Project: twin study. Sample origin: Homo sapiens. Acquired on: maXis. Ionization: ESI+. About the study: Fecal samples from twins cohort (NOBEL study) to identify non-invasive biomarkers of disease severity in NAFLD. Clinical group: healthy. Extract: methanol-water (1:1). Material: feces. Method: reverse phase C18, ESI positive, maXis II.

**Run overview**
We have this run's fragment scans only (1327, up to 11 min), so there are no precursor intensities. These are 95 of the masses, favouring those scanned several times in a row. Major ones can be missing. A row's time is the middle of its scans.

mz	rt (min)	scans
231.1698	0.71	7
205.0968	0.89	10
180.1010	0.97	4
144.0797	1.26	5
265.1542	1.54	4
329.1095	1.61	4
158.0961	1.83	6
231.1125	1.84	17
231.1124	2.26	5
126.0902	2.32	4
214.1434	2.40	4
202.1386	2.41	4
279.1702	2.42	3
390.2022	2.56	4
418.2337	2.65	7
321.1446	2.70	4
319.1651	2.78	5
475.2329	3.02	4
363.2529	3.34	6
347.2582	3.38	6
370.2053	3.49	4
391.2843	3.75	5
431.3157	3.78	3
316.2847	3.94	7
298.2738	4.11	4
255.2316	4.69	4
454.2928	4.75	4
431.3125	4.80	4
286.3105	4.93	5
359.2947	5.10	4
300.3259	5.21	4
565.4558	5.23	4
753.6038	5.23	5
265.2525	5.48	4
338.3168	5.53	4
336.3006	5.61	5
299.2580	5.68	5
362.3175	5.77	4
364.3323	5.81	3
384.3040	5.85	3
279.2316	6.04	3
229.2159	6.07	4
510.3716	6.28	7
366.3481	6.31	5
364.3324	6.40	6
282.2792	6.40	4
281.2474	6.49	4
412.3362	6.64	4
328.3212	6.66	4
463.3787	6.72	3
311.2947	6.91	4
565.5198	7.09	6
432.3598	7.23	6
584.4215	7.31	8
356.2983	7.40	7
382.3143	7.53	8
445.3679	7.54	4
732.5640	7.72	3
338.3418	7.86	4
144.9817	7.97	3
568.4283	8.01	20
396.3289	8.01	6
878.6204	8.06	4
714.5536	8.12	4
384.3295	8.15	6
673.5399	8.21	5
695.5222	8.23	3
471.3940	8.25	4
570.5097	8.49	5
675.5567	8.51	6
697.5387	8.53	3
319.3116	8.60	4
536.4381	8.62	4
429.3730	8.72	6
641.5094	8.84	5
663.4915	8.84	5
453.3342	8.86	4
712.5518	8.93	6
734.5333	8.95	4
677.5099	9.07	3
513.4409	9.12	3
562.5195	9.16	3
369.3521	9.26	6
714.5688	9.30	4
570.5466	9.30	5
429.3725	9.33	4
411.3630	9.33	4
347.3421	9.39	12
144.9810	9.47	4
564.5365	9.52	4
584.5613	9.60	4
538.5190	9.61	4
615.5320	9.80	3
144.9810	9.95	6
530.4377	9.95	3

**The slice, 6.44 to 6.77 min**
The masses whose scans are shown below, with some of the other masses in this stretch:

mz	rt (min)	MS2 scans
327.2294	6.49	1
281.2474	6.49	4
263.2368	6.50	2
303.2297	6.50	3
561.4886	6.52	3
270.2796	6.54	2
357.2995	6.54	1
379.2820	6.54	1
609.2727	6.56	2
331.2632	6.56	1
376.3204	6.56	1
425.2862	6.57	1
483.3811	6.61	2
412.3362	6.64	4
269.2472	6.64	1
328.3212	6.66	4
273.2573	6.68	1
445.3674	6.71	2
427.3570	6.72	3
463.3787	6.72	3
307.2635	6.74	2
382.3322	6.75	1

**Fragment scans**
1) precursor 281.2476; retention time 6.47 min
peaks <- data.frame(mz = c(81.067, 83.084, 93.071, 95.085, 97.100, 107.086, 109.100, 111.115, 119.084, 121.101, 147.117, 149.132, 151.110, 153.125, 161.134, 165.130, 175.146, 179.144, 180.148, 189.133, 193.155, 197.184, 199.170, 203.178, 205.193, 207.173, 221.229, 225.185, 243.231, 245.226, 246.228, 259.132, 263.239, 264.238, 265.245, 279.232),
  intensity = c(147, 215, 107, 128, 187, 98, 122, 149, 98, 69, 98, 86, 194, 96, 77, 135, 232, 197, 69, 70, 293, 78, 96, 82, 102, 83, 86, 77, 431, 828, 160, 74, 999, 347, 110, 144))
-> The ion is C18H33O2+. This scan alone may not settle the call.

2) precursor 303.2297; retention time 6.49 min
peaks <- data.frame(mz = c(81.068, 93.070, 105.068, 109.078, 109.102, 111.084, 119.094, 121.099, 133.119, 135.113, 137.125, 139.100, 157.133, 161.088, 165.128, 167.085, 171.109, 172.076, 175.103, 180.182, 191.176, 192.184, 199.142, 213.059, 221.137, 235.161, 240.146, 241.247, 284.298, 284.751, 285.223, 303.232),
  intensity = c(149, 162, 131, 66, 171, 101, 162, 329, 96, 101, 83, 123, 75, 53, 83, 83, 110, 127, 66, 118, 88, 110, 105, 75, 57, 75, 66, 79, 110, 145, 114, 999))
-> Small ions: 93.070 C7H9+. Formula: undetermined. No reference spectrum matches.

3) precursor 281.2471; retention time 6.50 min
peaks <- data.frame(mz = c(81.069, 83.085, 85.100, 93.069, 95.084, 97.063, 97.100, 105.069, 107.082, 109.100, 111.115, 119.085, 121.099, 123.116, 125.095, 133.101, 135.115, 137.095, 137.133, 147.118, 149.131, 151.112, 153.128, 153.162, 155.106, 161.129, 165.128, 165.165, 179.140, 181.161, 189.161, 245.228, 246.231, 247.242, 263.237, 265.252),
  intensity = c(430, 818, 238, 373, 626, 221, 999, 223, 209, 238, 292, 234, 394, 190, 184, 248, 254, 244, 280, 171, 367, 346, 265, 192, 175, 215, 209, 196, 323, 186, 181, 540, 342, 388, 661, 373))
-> The ion is C18H33O2+. This scan alone may not settle the call.

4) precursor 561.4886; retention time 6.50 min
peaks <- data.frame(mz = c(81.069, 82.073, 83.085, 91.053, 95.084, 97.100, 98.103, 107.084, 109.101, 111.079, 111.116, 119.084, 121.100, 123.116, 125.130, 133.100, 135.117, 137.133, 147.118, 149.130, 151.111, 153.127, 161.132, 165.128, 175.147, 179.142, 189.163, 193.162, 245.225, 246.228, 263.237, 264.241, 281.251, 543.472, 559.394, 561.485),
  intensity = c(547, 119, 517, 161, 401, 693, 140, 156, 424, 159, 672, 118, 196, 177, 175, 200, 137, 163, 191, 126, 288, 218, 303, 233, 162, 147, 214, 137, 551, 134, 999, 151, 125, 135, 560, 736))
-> The ion is C36H65O4+.
Peak assignments:
m/z 561.485 C36H65O4+ precursor
m/z 543.472 C36H63O3+ (loss of H2O)
m/z 245.225 C18H29+
m/z 189.163 C14H21+
m/z 179.142 C12H19O+
m/z 175.147 C13H19+
m/z 161.132 C12H17+
m/z 153.127 C10H17O+
m/z 151.111 C10H15O+
m/z 135.117 C10H15+
m/z 133.100 C10H13+
m/z 123.116 C9H15+
m/z 121.100 C9H13+
m/z 119.084 C9H11+
m/z 111.116 C8H15+
m/z 109.101 C8H13+
m/z 107.084 C8H11+
m/z 97.100 C7H13+
m/z 83.085 C6H11+
m/z 81.069 C6H9+

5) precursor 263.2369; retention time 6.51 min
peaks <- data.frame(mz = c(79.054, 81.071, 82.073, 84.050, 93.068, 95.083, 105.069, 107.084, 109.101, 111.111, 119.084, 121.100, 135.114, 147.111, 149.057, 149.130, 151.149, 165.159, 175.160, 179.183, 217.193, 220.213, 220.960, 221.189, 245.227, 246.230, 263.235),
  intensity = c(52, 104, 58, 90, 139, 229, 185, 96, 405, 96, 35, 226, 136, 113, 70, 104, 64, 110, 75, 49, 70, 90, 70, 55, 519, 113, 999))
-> The ion is C18H31O+.

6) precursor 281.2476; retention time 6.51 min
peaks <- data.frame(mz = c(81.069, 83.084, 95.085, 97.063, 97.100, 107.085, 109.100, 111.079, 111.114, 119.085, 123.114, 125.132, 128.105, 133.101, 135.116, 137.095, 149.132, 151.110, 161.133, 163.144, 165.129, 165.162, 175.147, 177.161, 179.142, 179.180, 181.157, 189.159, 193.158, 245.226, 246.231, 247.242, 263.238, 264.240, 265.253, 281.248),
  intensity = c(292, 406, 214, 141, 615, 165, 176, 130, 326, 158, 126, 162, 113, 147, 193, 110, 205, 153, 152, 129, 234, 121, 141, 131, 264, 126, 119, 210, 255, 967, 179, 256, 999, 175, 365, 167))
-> C18H33O2+; most likely C18H32O2 as [M+H]+. No structure assigned.

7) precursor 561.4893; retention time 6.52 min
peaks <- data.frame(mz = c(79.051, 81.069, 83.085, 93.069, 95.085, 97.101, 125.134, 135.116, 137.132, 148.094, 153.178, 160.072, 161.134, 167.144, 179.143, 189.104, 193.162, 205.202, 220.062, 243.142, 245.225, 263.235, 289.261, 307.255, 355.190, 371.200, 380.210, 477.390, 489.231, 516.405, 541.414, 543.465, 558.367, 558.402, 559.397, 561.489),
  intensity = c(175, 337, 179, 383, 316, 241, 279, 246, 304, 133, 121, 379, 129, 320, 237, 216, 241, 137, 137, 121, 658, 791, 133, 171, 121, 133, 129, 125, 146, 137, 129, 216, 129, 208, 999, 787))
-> Elutes with scan 6, and together they fit one molecule, C18H32O2, as [M+H]+ there and [2M+H]+ here. Without that clue: Small ions: 137.132 C10H17+, 135.116 C10H15+, 97.101 C7H13+, 95.085 C7H11+, 93.069 C7H9+, 83.085 C6H11+, 81.069 C6H9+. Formula: undetermined. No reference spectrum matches.

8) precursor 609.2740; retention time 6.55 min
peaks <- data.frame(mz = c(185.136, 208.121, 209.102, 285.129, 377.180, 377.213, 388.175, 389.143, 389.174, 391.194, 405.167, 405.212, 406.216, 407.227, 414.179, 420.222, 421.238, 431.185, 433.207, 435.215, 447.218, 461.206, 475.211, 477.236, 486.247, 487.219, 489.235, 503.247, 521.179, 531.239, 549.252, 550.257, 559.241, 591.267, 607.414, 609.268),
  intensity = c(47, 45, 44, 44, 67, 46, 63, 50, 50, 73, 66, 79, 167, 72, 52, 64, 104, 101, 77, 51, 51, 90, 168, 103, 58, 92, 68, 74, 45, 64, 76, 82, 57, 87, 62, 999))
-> Mass differences fit C2H4O2 to 549.252, C6H10O5 to 447.218. Formula: undetermined. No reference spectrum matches.

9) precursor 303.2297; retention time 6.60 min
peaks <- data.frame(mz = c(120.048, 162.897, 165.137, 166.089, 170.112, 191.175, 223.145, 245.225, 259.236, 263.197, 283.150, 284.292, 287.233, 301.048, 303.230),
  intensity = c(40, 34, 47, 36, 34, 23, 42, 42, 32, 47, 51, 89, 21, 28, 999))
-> Appears at about the same time as scan 6, and the two masses fit one molecule, C18H32O2, as [M+H]+ there and [M+Na]+ here. That would make the ion C18H32NaO2+.

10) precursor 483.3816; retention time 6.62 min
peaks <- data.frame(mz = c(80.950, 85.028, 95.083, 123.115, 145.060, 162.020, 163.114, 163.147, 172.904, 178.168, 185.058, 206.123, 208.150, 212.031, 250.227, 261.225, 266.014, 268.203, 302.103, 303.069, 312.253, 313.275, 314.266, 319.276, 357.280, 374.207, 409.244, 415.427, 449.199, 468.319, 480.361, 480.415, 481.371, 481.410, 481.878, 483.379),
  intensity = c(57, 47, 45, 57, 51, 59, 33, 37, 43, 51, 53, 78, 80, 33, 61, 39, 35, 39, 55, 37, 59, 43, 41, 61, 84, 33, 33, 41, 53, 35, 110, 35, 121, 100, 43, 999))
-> Small ions: 163.147 C12H19+, 145.060 C5H9N2O3+, 123.115 C9H15+, 85.028 C4H5O2+. Formula: undetermined. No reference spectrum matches.

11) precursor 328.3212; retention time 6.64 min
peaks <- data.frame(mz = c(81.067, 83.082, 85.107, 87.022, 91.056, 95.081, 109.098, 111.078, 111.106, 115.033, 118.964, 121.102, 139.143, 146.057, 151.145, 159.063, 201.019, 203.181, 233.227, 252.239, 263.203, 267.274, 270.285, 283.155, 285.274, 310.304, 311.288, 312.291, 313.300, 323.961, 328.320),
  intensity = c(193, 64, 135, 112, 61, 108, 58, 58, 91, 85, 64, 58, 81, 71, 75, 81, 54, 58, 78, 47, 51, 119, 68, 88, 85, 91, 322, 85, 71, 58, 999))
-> The ion is C20H42NO2+.

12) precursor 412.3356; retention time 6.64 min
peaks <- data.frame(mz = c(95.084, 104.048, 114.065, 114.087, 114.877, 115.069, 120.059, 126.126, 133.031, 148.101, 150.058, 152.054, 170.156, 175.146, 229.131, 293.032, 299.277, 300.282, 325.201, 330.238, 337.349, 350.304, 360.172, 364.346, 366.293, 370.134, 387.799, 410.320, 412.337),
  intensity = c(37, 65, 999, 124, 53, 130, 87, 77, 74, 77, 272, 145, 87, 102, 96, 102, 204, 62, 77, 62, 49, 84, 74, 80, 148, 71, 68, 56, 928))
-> Mass differences fit C2H6O to 366.293. Small ions: 114.065 C4H8N3O+, 104.048 C7H6N+. Formula: undetermined. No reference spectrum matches.

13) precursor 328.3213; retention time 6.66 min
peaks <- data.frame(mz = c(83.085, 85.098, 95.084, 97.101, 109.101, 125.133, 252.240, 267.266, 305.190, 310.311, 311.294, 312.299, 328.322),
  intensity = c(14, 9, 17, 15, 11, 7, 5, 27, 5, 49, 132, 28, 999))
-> Mass differences fit NH3 to 311.294. Small ions: 97.101 C7H13+, 83.085 C6H11+. Formula: undetermined. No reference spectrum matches.

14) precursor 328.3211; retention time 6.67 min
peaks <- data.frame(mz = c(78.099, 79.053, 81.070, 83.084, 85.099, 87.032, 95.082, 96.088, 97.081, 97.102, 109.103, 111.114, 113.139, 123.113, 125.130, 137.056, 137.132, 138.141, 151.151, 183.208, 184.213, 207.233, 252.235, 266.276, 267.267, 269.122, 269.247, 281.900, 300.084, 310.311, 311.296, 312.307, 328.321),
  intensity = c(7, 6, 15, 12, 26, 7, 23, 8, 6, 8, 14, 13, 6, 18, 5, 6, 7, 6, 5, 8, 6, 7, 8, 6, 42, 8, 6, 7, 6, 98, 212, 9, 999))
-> The ion is C20H42NO2+.

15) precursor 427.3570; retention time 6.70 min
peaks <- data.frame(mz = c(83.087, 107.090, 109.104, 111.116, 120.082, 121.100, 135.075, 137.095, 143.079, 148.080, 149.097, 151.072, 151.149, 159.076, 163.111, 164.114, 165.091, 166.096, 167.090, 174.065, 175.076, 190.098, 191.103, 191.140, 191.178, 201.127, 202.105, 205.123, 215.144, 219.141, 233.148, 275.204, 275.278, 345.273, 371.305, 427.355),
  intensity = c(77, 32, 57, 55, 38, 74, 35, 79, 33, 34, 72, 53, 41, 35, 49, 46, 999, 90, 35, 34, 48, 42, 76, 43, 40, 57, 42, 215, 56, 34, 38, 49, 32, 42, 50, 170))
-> C29H47O2+; most likely C29H46O2 as [M+H]+. No structure assigned. Likely class: Prenol lipids.
Candidates for C29H46O2 [M+H]+, with the chance of each:
CC(C)=CCCC(C)=CCCC(C)CCCC1(C)CCc2c(C)c(O)c(C)c(C)c2O1 15%
Cc1c(C)c2c(c(C)c1O)CCC(C)(CCCC(C)CC=CC(C)C=CCC(C)C)O2 4%
other 81%
Peak assignments:
m/z 427.355 C29H47O2+ precursor
m/z 201.127 C14H17O+
m/z 165.091 C10H13O2+
m/z 163.111 C11H15O+
m/z 137.095 C9H13O+
m/z 121.100 C9H13+
m/z 111.116 C8H15+

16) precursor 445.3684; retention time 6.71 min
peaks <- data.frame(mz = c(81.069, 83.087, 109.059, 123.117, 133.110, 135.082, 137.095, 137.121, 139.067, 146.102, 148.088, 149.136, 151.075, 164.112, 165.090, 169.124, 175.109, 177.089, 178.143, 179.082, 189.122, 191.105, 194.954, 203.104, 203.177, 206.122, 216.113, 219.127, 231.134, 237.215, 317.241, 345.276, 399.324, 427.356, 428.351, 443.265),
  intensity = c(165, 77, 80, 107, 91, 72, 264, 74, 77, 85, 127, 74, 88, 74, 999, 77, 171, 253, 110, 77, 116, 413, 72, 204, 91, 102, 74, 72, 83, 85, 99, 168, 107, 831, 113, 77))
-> Best ion formula, uncertain: C29H49O3+.
Peak assignments:
m/z 427.356 C29H47O2+ (loss of H2O)
m/z 399.324 C27H43O2+ (loss of C2H6O)
m/z 345.276 C23H37O2+
m/z 191.105 C12H15O2+
m/z 177.089 C11H13O2+
m/z 165.090 C10H13O2+
m/z 151.075 C9H11O2+
m/z 148.088 C10H12O+•
m/z 137.095 C9H13O+
m/z 123.117 C9H15+
m/z 81.069 C6H9+

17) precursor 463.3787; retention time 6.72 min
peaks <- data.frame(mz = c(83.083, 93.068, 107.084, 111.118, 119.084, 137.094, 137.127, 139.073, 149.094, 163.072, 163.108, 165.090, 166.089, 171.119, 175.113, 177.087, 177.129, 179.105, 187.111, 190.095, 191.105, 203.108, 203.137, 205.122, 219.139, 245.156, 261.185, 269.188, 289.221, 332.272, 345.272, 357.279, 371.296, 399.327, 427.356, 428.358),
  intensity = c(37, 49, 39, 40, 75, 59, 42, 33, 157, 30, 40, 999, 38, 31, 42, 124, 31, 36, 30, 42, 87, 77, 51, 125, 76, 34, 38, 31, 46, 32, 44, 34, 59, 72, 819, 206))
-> The ion is C29H51O4+. This scan alone may not settle the call.
Candidates for C29H50O4 [M+H]+, with the chance of each:
Alpha-Tocospiro A, CC(=O)C1(O)C(C)=C(C)C(=O)C12CCC(C)(CCCC(C)CCCC(C)CCCC(C)C)O2 12%
Cc1c(C)c2c(c(C)c1O)CCC(C)(CCCC(C)CC(O)CC(C)CCCC(C)(C)O)O2 3%
CC1=C(C)C(=O)C(CCC(C)(O)CCCC(C)CCCC(C)CCCC(C)CO)=C(C)C1=O 3%
other 82%
Peak assignments:
m/z 427.356 C29H47O2+ (loss of 2 H2O)
m/z 205.122 C13H17O2+
m/z 165.090 C10H13O2+
m/z 137.094 C9H13O+
m/z 119.084 C9H11+

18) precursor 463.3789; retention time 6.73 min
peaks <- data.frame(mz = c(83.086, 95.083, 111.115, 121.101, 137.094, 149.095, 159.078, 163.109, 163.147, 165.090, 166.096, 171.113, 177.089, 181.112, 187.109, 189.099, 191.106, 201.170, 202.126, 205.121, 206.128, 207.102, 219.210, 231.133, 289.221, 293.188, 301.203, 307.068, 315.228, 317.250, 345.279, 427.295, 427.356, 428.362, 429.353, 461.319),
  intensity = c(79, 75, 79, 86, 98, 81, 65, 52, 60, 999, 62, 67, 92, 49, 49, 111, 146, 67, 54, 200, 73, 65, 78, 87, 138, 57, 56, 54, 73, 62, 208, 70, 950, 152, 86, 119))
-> C29H51O4+; most likely C29H50O4 as [M+H]+. No structure assigned.
Peak assignments:
m/z 427.356 C29H47O2+ (loss of 2 H2O)
m/z 219.210 C16H27+
m/z 205.121 C13H17O2+
m/z 191.106 C12H15O2+
m/z 165.090 C10H13O2+
m/z 163.147 C12H19+
m/z 149.095 C10H13O+
m/z 137.094 C9H13O+
m/z 121.101 C9H13+
m/z 83.086 C6H11+

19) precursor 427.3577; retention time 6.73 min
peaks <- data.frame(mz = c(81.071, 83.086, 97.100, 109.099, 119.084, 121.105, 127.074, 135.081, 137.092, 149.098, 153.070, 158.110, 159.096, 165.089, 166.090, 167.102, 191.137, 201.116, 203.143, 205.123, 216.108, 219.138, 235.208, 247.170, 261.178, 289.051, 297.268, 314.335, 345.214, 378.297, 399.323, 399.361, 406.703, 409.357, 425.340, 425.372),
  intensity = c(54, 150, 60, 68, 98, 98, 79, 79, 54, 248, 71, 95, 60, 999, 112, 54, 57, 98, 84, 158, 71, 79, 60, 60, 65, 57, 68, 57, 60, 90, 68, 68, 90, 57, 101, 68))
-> Comes out with scan 18, and together they fit one molecule, C29H50O4, as [M+H]+ there and [M+H-2H2O]+ here. The ion is then C29H47O2+.
Candidates for C29H46O2 [M+H]+, with the chance of each:
CC(C)=CCCC(C)=CCCC(C)CCCC1(C)CCc2c(C)c(O)c(C)c(C)c2O1 14%
C=CC(C(C)CCC=C(C)CCCC(C)C)C1(C)CCc2c(C)c(O)c(C)c(C)c2O1 4%
Cc1c(C)c2c(c(C)c1O)CCC(C)(CCCC(C)CC=CC(C)C=CCC(C)C)O2 3%
CC(C)=CCCC(C)CCCC(C)=CCCC1(C)CCc2c(C)c(O)c(C)c(C)c2O1 (in silico) 3%
other 76%
Peak assignments:
m/z 399.361 C28H47O+ (loss of CO)
m/z 399.323 C27H43O2+ (loss of C2H4)
m/z 203.143 C14H19O+
m/z 165.089 C10H13O2+
m/z 153.070 C12H9+
m/z 127.074 C7H11O2+
m/z 119.084 C9H11+
m/z 97.100 C7H13+
m/z 83.086 C6H11+

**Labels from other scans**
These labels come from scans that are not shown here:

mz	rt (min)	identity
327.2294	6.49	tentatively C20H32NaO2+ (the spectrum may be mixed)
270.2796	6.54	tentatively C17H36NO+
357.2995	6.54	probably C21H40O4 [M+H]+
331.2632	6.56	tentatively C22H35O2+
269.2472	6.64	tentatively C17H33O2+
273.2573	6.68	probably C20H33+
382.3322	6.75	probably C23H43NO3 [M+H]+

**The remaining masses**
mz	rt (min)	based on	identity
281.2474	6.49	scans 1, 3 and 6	probably C18H32O2 [M+H]+
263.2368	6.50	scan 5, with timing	probably [M+H-H2O]+ of the molecule that gives 281.2474 (C18H32O2)
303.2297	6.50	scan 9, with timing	probably [M+Na]+ of the molecule that gives 281.2474 (C18H32O2)
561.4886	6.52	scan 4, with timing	probably [2M+H]+ of the molecule that gives 281.2474 (C18H32O2)
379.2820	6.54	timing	probably [M+Na]+ of the molecule that gives 357.2995 (C21H40O4)
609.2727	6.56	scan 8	not assigned
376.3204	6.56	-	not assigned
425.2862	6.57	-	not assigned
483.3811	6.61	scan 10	not assigned
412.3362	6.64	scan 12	not assigned
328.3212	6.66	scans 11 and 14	probably C20H42NO2+
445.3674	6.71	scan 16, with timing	probably [M+H-H2O]+ of the molecule that gives 463.3787 (C29H50O4)
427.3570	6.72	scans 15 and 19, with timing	probably [M+H-2H2O]+ of the molecule that gives 463.3787 (C29H50O4)
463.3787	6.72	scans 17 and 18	probably C29H50O4 [M+H]+
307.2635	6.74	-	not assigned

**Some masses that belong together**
- At 6.49 min, 4 masses probably come from one molecule, C18H32O2: 281.2474 [M+H]+, 303.2297 [M+Na]+, 263.2368 [M+H-H2O]+ and 561.4886 [2M+H]+.
- At 6.54 min, 2 masses probably come from one molecule, C21H40O4: 357.2995 [M+H]+ and 379.2820 [M+Na]+.
- At 6.72 min, 3 masses probably come from one molecule, C29H50O4: 463.3787 [M+H]+, 445.3674 [M+H-H2O]+ and 427.3570 [M+H-2H2O]+.